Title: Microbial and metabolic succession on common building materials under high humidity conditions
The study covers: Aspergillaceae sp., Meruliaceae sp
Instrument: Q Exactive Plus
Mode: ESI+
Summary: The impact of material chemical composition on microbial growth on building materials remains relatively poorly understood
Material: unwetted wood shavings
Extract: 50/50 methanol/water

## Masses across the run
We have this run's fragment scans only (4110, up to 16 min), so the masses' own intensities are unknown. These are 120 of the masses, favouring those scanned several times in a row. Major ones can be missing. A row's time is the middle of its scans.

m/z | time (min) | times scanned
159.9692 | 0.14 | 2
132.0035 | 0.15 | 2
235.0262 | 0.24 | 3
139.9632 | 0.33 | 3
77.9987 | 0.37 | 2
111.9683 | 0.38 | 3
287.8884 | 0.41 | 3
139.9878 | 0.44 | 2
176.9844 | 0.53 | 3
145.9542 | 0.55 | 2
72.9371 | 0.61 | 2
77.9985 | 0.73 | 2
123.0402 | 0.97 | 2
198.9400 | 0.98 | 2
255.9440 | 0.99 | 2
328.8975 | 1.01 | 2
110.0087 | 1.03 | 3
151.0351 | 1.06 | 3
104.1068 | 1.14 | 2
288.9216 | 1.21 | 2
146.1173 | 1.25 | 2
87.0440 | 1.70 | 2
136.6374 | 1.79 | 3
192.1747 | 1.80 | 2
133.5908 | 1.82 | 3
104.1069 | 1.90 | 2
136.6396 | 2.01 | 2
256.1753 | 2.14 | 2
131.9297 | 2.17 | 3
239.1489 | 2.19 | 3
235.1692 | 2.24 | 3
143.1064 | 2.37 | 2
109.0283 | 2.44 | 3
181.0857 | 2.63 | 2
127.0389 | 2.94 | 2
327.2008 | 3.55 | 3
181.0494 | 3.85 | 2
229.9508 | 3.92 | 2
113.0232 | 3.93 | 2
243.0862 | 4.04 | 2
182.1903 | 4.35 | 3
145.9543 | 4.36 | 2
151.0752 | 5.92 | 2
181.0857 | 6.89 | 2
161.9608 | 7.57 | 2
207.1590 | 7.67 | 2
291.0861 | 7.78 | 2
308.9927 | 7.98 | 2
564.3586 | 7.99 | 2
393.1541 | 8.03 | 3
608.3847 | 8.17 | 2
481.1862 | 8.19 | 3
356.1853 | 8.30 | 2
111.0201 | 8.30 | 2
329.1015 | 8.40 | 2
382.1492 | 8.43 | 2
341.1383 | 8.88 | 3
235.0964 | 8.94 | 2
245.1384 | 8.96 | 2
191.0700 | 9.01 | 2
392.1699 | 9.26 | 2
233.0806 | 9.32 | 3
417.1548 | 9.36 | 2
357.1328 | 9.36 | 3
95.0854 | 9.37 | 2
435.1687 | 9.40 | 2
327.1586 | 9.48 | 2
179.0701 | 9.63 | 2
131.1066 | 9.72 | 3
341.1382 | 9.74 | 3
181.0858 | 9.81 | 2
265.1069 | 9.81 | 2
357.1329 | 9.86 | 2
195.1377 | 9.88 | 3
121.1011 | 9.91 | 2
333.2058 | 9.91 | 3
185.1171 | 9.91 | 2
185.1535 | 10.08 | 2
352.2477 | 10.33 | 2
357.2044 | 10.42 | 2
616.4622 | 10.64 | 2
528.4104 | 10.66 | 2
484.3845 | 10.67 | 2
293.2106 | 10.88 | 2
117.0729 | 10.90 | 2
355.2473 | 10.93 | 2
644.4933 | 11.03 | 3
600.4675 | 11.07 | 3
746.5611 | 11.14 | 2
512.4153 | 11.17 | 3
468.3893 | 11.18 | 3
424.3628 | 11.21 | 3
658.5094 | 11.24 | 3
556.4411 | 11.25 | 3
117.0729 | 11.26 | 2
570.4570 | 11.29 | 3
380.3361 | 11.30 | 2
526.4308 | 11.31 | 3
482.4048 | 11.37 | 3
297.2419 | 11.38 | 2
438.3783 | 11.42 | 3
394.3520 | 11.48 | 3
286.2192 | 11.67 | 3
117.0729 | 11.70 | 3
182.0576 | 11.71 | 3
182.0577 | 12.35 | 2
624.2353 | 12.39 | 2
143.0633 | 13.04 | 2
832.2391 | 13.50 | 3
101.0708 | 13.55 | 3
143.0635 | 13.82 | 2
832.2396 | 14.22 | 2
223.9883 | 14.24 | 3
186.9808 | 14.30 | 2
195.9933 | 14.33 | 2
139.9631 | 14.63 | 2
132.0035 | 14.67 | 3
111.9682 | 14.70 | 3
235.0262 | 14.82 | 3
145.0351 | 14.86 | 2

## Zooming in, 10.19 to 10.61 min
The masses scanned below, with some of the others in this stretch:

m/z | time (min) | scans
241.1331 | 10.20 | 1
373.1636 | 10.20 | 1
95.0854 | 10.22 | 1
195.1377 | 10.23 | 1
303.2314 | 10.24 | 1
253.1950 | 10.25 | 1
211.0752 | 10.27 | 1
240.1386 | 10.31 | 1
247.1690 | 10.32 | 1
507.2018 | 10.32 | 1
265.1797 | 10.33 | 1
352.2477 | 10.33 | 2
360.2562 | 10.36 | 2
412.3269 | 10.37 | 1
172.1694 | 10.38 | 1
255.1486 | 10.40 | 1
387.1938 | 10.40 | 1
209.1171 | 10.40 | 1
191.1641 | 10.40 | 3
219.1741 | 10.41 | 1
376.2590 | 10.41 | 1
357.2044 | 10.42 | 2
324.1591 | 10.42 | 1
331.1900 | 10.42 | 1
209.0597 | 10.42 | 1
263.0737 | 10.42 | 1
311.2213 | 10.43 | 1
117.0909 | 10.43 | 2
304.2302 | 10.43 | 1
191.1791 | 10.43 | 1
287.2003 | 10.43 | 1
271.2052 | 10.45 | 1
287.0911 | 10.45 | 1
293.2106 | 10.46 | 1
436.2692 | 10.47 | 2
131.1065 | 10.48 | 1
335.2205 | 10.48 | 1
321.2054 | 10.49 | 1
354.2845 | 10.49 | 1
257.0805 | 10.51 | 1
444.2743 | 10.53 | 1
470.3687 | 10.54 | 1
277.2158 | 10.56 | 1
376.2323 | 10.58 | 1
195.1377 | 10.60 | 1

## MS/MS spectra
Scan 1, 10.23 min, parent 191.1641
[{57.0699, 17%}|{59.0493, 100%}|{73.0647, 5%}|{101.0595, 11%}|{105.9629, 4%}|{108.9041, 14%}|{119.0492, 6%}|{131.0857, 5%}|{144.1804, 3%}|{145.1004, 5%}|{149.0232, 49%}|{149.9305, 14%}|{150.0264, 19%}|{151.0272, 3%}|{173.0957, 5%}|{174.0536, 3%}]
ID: Likely formula C10H22O3 ([M+H]+, ion C10H23O3+).
Chance of each structure for C10H22O3 [M+H]+:
- 17% 1-(1-butoxypropan-2-yloxy)propan-2-ol, CCCCOCC(C)OCC(C)O
- 3% 3-(3-butoxypropoxy)propan-1-ol, CCCCOCCCOCCCO (in silico)
- 80% none of these
Peaks:
- 57.0699 C4H9+
- 59.0493 C3H7O+
- 73.0647 C4H9O+
- 101.0595 C5H9O2+

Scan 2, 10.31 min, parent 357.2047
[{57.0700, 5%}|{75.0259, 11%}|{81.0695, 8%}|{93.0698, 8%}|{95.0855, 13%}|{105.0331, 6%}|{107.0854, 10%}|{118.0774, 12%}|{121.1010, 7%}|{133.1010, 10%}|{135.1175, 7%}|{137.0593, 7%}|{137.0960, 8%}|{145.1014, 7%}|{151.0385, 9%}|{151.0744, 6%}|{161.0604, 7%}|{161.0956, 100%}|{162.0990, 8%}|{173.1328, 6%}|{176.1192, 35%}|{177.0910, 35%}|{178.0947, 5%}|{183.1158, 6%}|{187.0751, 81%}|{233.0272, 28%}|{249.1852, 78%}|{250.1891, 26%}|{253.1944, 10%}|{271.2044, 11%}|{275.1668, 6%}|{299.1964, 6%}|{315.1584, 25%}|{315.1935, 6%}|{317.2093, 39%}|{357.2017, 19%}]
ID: Likely formula C20H30O4 ([M+Na]+, ion C20H30NaO4+).
Peaks:
- 57.0700 C4H9+
- 81.0695 C6H9+
- 93.0698 C7H9+
- 95.0855 C7H11+
- 105.0331 C7H5O+
- 107.0854 C8H11+
- 118.0774 C9H10+•
- 121.1010 C9H13+
- 133.1010 C10H13+
- 135.1175 C10H15+
- 137.0593 C8H9O2+
- 137.0960 C9H13O+
- 145.1014 C11H13+
- 151.0385 C8H7O3+
- 151.0744 C9H11O2+
- 161.0604 C10H9O2+
- 161.0956 C11H13O+
- 173.1328 C13H17+
- 176.1192 C12H16O+•
- 177.0910 C11H13O2+
- 183.1158 C14H15+
- 187.0751 C12H11O2+
- 249.1852 C16H25O2+
- 253.1944 C19H25+
- 299.1964 C18H28NaO2+ (loss of C2H2O2)
- 315.1935 C18H28NaO3+ (loss of C2H2O)
- 357.2017 precursor

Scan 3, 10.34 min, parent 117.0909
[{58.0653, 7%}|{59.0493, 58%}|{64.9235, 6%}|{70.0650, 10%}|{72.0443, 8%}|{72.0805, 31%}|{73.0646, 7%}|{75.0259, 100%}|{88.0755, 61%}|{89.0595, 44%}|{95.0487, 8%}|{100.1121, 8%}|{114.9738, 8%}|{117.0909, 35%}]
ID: Tentative composition C6H13O2+.

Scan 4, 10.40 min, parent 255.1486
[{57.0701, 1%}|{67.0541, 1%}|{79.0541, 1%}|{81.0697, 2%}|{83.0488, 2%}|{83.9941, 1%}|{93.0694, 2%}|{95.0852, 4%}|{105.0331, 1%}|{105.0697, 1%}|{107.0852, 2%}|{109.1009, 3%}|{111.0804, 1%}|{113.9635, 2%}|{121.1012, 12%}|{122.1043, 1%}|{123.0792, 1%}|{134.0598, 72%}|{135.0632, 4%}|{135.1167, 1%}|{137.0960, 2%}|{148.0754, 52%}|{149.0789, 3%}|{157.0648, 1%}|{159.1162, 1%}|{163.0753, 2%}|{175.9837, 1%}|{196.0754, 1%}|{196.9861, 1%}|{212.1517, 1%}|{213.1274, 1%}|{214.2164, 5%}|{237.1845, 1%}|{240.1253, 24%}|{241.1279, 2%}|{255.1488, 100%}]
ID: [M+H]+ of C16H18N2O; best candidate, uncertain: N,N-dimethyl-4-[4-(methylamino)benzoyl]aniline, CNc1ccc(C(=O)c2ccc(N(C)C)cc2)cc1. Class: Benzene and substituted derivatives.
Chance of each structure for C16H18N2O [M+H]+:
- 63% N,N-dimethyl-4-[4-(methylamino)benzoyl]aniline, CNc1ccc(C(=O)c2ccc(N(C)C)cc2)cc1
- 37% none of these
Peaks:
- 95.0852 C7H11+
- 109.1009 C8H13+
- 121.1012 C9H13+
- 134.0598 C8H8NO+
- 148.0754 C9H10NO+
- 240.1253 C15H16N2O+•
- 255.1488 precursor

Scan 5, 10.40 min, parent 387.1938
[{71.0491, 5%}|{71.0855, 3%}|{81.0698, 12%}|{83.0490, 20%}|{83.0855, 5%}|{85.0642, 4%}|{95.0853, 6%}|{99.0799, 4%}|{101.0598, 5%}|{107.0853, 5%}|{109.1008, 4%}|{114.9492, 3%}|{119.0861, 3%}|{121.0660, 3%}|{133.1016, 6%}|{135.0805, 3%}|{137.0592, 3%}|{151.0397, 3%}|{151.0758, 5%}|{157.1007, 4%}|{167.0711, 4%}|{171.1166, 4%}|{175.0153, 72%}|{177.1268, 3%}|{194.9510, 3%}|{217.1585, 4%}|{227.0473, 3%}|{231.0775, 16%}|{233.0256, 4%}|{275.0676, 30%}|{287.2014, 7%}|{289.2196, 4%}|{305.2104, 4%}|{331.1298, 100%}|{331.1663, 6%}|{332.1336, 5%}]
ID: Tentative composition C21H27N2O5+.
Peaks:
- 71.0491 C4H7O+
- 81.0698 C6H9+
- 83.0490 C5H7O+
- 83.0855 C6H11+
- 95.0853 C7H11+
- 101.0598 C5H9O2+
- 107.0853 C8H11+
- 133.1016 C10H13+
- 151.0758 C9H11O2+
- 157.1007 C12H13+
- 167.0711 C9H11O3+
- 231.0775 C12H11N2O3+
- 287.2014 C19H27O2+ (loss of C2N2O3)
- 331.1298 C17H19N2O5+ (loss of C4H8)
- 331.1663 C18H23N2O4+ (loss of C3H4O)

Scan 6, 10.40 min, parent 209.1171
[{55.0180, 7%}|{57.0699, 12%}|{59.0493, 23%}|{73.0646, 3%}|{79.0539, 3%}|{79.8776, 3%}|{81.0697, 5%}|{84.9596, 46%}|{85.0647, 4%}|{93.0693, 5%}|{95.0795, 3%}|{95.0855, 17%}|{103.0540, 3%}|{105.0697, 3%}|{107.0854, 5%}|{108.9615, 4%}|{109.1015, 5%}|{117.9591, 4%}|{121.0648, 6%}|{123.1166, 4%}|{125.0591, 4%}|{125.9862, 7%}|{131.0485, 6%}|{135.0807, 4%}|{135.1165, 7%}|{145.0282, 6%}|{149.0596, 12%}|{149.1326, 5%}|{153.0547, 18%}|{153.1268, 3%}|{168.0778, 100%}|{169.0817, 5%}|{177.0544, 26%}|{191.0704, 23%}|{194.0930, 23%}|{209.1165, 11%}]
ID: Likely formula C12H16O3 ([M+H]+, ion C12H17O3+).
Chance of each structure for C12H16O3 [M+H]+:
- 31% Elemicin, C=CCc1cc(OC)c(OC)c(OC)c1
- 27% gamma-Asarone, C=CCc1cc(OC)c(OC)cc1OC
- 42% none of these
Peaks:
- 55.0180 C3H3O+
- 57.0699 C4H9+
- 59.0493 C3H7O+
- 81.0697 C6H9+
- 93.0693 C7H9+
- 95.0855 C7H11+
- 107.0854 C8H11+
- 109.1015 C8H13+
- 121.0648 C8H9O+ (loss of C4H8O2)
- 131.0485 C9H7O+
- 135.1165 C10H15+ (loss of C2H2O3)
- 149.0596 C9H9O2+ (loss of C3H8O)
- 153.0547 C8H9O3+ (loss of C4H8)
- 168.0778 C9H12O3+•
- 194.0930 C11H14O3+•
- 209.1165 precursor

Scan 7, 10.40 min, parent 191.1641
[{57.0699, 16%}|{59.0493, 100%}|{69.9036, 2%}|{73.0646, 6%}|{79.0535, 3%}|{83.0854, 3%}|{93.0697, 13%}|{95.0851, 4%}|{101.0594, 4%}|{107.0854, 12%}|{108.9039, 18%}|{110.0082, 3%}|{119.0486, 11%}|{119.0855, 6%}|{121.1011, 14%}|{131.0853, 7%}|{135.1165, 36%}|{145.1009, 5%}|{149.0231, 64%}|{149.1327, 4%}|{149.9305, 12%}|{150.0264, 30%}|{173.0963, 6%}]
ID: Likely formula C10H22O3 ([M+H]+, ion C10H23O3+).

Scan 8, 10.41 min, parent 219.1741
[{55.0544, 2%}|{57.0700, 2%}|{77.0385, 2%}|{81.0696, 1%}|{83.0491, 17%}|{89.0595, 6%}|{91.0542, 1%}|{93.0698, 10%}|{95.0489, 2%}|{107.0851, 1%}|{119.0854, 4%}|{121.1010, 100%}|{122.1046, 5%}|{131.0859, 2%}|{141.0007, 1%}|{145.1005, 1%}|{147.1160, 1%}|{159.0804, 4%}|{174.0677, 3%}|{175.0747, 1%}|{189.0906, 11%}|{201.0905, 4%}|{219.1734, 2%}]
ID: Composition C15H23O+; not identified further. Class: Prenol lipids.
Chance of each structure for C15H22O [M+H]+:
- 43% Curlone, C=C1C=CC(C(C)CC(=O)C=C(C)C)CC1
- 57% none of these
Peaks:
- 83.0491 C5H7O+
- 93.0698 C7H9+
- 119.0854 C9H11+
- 121.1010 C9H13+ (loss of C6H10O)
- 219.1734 precursor

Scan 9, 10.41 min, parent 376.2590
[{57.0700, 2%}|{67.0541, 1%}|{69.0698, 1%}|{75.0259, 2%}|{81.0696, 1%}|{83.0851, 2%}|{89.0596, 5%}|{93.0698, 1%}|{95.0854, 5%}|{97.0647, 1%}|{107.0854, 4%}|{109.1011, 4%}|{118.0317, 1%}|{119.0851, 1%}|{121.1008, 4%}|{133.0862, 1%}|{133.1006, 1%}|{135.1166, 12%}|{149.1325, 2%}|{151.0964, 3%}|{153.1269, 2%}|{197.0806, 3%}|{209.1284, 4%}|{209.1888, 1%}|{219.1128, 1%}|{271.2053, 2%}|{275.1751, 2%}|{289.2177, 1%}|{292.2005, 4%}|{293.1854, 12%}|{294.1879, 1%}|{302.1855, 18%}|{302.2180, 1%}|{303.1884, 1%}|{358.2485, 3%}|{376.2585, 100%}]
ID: Likely formula C21H33N3O3 ([M+H]+, ion C21H34N3O3+).
Chance of each structure for C21H33N3O3 [M+H]+:
- 39% CC(C)(C)C(=O)Nc1cc(NC(=O)C(C)(C)C)cc(NC(=O)C(C)(C)C)c1
- 5% N-[3,5-bis(2-methylbutanoylamino)phenyl]-2-methylbutanamide, CCC(C)C(=O)Nc1cc(NC(=O)C(C)CC)cc(NC(=O)C(C)CC)c1
- 56% none of these
Peaks:
- 57.0700 C4H9+
- 69.0698 C5H9+
- 81.0696 C6H9+
- 83.0851 C6H11+
- 93.0698 C7H9+
- 95.0854 C7H11+
- 107.0854 C8H11+
- 109.1011 C8H13+
- 119.0851 C9H11+
- 121.1008 C9H13+
- 133.1006 C10H13+
- 135.1166 C10H15+
- 149.1325 C11H17+
- 153.1269 C10H17O+
- 209.1284 C11H17N2O2+
- 271.2053 C19H27O+
- 275.1751 C16H23N2O2+
- 292.2005 C16H26N3O2+ (loss of C5H8O)
- 293.1854 C16H25N2O3+ (loss of C5H9N)
- 302.1855 C17H24N3O2+ (loss of C4H10O)
- 358.2485 C21H32N3O2+ (loss of H2O)
- 376.2585 precursor

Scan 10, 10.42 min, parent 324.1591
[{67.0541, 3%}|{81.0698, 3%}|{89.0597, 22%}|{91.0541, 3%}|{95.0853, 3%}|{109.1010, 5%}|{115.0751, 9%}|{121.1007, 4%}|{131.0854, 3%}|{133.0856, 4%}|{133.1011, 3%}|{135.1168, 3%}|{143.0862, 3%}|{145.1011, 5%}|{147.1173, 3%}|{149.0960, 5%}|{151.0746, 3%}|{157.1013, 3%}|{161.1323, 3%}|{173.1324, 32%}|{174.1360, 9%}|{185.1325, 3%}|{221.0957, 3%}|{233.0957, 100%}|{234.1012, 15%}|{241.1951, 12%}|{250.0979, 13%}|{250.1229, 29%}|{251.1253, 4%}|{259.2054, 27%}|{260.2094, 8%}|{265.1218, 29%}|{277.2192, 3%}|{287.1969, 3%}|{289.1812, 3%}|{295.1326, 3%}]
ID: Tentative composition C20H22NO3+.
Peaks:
- 109.1010 C8H13+
- 115.0751 C6H11O2+
- 145.1011 C11H13+
- 149.0960 C10H13O+
- 173.1324 C13H17+
- 233.0957 C17H13O+ (loss of C3H9NO2)
- 250.0979 C17H14O2+•
- 250.1229 C17H16NO+ (loss of C3H6O2)
- 265.1218 C18H17O2+ (loss of C2H5NO)

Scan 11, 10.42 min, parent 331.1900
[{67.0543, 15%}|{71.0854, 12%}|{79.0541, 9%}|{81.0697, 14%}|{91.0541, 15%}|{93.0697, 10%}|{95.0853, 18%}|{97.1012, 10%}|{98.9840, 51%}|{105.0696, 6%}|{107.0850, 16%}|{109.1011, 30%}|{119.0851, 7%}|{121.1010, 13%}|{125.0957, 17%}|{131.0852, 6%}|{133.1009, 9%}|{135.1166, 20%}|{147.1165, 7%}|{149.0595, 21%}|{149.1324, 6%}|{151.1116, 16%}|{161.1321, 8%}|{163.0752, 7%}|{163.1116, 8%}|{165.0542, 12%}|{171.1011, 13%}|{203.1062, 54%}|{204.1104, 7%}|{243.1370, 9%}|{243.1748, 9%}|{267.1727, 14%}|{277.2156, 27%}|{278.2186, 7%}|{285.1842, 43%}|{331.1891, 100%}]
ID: Composition C20H27O4+; not identified further.
Peaks:
- 67.0543 C5H7+
- 71.0854 C5H11+
- 79.0541 C6H7+
- 81.0697 C6H9+
- 91.0541 C7H7+
- 93.0697 C7H9+
- 95.0853 C7H11+
- 97.1012 C7H13+
- 105.0696 C8H9+
- 107.0850 C8H11+
- 109.1011 C8H13+
- 119.0851 C9H11+
- 121.1010 C9H13+
- 125.0957 C8H13O+
- 131.0852 C10H11+
- 133.1009 C10H13+
- 135.1166 C10H15+
- 147.1165 C11H15+
- 149.0595 C9H9O2+
- 149.1324 C11H17+
- 151.1116 C10H15O+
- 161.1321 C12H17+
- 163.0752 C10H11O2+
- 163.1116 C11H15O+
- 165.0542 C9H9O3+
- 171.1011 C9H15O3+
- 203.1062 C13H15O2+
- 243.1370 C16H19O2+ (loss of C4H8O2)
- 243.1748 C17H23O+ (loss of C3H4O3)
- 267.1727 C19H23O+ (loss of CH2O2 + H2O)
- 285.1842 C19H25O2+ (loss of CH2O2)
- 331.1891 precursor

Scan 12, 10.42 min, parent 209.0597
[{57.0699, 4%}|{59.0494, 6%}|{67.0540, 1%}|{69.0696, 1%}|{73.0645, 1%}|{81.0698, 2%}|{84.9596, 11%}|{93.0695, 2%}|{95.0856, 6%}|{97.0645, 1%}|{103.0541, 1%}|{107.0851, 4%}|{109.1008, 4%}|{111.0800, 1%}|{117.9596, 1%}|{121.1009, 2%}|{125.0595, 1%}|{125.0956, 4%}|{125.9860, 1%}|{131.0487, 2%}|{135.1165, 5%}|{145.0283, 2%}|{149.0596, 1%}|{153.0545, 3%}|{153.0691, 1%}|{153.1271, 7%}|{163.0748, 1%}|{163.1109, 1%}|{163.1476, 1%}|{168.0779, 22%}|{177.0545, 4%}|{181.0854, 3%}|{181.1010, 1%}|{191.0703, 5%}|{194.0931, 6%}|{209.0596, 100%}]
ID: By mass alone: 59.0494 C3H7O+, 57.0699 C4H9+.

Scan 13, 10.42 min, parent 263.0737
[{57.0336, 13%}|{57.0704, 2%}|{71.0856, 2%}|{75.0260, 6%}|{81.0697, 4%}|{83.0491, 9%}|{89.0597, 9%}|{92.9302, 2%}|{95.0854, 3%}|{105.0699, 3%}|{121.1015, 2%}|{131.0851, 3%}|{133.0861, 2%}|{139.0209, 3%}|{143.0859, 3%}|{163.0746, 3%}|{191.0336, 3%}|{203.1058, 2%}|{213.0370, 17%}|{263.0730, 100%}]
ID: Formula only (level 4): ion C14H15O3S+; adduct uncertain.
Peaks:
- 57.0336 C3H5O+
- 57.0704 C4H9+
- 75.0260 C3H7S+
- 81.0697 C6H9+
- 83.0491 C5H7O+
- 95.0854 C7H11+
- 105.0699 C8H9+
- 131.0851 C10H11+
- 139.0209 C7H7OS+
- 143.0859 C11H11+
- 163.0746 C10H11O2+ (loss of C4H4OS)
- 203.1058 C13H15O2+ (loss of COS)
- 213.0370 C13H9OS+
- 263.0730 precursor

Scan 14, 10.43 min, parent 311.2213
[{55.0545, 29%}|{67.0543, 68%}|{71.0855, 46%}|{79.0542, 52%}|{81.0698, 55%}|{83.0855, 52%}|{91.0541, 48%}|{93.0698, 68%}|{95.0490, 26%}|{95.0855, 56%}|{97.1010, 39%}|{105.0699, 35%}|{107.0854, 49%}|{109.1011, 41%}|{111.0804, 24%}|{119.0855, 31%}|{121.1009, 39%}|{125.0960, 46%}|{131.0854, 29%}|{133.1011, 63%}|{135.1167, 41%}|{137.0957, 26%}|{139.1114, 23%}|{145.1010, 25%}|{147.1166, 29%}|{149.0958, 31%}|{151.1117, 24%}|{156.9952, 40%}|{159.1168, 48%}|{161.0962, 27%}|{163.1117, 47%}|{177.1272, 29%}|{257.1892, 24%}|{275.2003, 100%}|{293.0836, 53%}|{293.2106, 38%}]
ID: Composition C18H31O4+; not identified further.
Peaks:
- 55.0545 C4H7+
- 67.0543 C5H7+
- 71.0855 C5H11+
- 79.0542 C6H7+
- 81.0698 C6H9+
- 83.0855 C6H11+
- 91.0541 C7H7+
- 93.0698 C7H9+
- 95.0490 C6H7O+
- 95.0855 C7H11+
- 97.1010 C7H13+
- 105.0699 C8H9+
- 107.0854 C8H11+
- 109.1011 C8H13+
- 111.0804 C7H11O+
- 119.0855 C9H11+
- 121.1009 C9H13+
- 125.0960 C8H13O+
- 131.0854 C10H11+
- 133.1011 C10H13+
- 135.1167 C10H15+
- 137.0957 C9H13O+
- 139.1114 C9H15O+
- 145.1010 C11H13+
- 147.1166 C11H15+
- 149.0958 C10H13O+
- 151.1117 C10H15O+
- 159.1168 C12H15+
- 161.0962 C11H13O+
- 163.1117 C11H15O+
- 177.1272 C12H17O+
- 257.1892 C18H25O+ (loss of 3 H2O)
- 275.2003 C18H27O2+ (loss of 2 H2O)
- 293.2106 C18H29O3+ (loss of H2O)

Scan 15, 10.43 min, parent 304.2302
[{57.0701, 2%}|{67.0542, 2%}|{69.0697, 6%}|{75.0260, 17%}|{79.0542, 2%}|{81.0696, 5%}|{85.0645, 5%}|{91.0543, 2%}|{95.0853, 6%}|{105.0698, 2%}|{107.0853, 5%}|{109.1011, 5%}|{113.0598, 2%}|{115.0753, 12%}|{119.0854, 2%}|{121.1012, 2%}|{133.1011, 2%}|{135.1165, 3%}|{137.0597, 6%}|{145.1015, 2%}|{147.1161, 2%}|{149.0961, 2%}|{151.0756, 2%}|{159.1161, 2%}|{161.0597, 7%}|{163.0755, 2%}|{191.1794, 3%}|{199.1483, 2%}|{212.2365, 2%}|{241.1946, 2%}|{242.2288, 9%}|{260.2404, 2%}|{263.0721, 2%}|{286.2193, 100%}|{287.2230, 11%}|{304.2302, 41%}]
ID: Mass differences fit H2O to 286.2193. Tentative formulas, best first: C16H34NO2S+, score 0.86. If right, neutral C16H33NO2S, [M+H]+. Under C16H34NO2S+: assigned product ions: 286.2193 C16H32NOS+, 115.0753 C6H11O2+, 109.1011 C8H13+, 107.0853 C8H11+, 95.0853 C7H11+, 85.0645 C5H9O+, 81.0696 C6H9+, 75.0260 C3H7S+, 69.0697 C5H9+.

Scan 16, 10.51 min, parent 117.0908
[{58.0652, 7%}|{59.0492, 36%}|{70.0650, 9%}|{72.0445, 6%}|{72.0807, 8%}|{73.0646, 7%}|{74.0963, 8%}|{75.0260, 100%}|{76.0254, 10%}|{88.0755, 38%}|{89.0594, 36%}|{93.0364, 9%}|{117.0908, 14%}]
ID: Composition C6H13O2+; not identified further. This ion alone may not settle the call.

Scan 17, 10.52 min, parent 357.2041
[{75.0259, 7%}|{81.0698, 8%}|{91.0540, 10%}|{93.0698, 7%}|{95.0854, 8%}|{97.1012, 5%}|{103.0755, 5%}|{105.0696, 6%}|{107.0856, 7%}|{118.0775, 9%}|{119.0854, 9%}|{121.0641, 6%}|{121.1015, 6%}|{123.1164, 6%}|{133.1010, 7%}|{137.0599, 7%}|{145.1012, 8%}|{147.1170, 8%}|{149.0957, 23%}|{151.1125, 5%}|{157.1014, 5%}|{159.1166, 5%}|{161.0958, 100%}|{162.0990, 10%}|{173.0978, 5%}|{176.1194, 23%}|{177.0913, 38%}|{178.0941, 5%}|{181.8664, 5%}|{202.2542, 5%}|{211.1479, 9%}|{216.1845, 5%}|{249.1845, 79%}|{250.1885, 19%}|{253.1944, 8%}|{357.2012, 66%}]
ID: Likely formula C20H30O4 ([M+Na]+, ion C20H30NaO4+).
Peaks:
- 81.0698 C6H9+
- 91.0540 C7H7+
- 93.0698 C7H9+
- 95.0854 C7H11+
- 97.1012 C7H13+
- 103.0755 C5H11O2+
- 105.0696 C8H9+
- 107.0856 C8H11+
- 119.0854 C9H11+
- 121.0641 C8H9O+
- 121.1015 C9H13+
- 123.1164 C9H15+
- 133.1010 C10H13+
- 137.0599 C8H9O2+
- 145.1012 C11H13+
- 147.1170 C11H15+
- 149.0957 C10H13O+
- 151.1125 C10H15O+
- 157.1014 C12H13+
- 159.1166 C12H15+
- 161.0958 C11H13O+
- 176.1194 C12H16O+•
- 177.0913 C11H13O2+
- 211.1479 C16H19+
- 249.1845 C16H25O2+
- 253.1944 C19H25+
- 357.2012 precursor

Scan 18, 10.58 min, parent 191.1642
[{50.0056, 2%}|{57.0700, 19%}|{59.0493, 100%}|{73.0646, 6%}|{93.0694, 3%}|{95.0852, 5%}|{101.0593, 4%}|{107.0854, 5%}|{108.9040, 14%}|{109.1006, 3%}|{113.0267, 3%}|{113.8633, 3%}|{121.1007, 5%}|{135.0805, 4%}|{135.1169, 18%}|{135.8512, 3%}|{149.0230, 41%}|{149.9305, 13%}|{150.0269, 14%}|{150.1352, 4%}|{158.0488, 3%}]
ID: Likely formula C10H22O3 ([M+H]+, ion C10H23O3+).
Chance of each structure for C10H22O3 [M+H]+:
- 17% 1-(1-butoxypropan-2-yloxy)propan-2-ol, CCCCOCC(C)OCC(C)O
- 3% 3-(3-butoxypropoxy)propan-1-ol, CCCCOCCCOCCCO (in silico)
- 80% none of these
Peaks:
- 57.0700 C4H9+
- 59.0493 C3H7O+
- 73.0646 C4H9O+
- 95.0852 C7H11+
- 107.0854 C8H11+
- 121.1007 C9H13+

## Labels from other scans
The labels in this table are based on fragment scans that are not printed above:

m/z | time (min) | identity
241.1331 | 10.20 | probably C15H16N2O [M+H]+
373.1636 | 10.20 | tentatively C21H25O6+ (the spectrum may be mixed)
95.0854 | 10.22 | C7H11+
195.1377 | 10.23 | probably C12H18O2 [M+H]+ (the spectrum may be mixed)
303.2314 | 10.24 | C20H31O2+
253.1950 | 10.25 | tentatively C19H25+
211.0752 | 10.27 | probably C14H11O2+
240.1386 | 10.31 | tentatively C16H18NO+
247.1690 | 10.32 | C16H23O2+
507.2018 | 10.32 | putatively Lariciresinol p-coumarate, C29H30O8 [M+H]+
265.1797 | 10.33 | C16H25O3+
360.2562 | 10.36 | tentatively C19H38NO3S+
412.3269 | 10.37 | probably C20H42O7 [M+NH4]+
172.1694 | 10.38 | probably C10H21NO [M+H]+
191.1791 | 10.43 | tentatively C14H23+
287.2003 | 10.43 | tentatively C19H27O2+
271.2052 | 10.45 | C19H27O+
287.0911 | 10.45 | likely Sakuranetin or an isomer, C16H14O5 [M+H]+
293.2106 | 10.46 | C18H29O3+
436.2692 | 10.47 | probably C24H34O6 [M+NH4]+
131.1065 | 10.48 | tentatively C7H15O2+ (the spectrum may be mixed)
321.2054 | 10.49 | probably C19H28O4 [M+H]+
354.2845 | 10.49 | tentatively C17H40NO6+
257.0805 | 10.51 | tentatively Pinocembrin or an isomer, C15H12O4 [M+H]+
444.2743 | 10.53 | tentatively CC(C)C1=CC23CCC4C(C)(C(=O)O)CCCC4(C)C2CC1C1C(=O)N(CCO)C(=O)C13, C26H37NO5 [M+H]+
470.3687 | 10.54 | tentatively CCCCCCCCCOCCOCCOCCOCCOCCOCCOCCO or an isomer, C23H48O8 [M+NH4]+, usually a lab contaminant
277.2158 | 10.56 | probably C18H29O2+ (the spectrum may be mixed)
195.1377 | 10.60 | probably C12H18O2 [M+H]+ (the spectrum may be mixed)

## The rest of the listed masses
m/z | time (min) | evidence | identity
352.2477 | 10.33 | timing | probably [M+NH4]+ of the molecule that gives 357.2044 (C20H30O4)
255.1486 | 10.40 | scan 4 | tentatively N,N-dimethyl-4-[4-(methylamino)benzoyl]aniline, C16H18N2O [M+H]+, usually a lab contaminant
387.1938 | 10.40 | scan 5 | tentatively C21H27N2O5+
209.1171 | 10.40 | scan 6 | probably C12H16O3 [M+H]+
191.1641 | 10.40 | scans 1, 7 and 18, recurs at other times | probably C10H22O3 [M+H]+ (perhaps background, or a peak's tail)
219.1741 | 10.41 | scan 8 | C15H23O+
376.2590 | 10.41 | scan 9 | probably C21H33N3O3 [M+H]+
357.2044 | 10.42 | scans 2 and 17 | probably C20H30O4 [M+Na]+
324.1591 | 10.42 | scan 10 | tentatively C20H22NO3+
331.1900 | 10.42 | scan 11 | C20H27O4+
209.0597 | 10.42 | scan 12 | no label
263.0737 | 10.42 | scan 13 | C14H15O3S+
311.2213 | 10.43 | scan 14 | C18H31O4+
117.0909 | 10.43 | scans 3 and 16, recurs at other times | tentatively C6H13O2+ (perhaps background, or a peak's tail)
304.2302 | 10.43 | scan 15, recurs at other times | no label (perhaps background, or a peak's tail)
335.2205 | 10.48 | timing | probably [M+H]+ of the molecule that gives 357.2044 (C20H30O4)
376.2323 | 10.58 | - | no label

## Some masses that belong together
- At 10.42 min, 3 masses probably come from one molecule, C20H30O4: 357.2044 [M+Na]+, 335.2205 [M+H]+ and 352.2477 [M+NH4]+.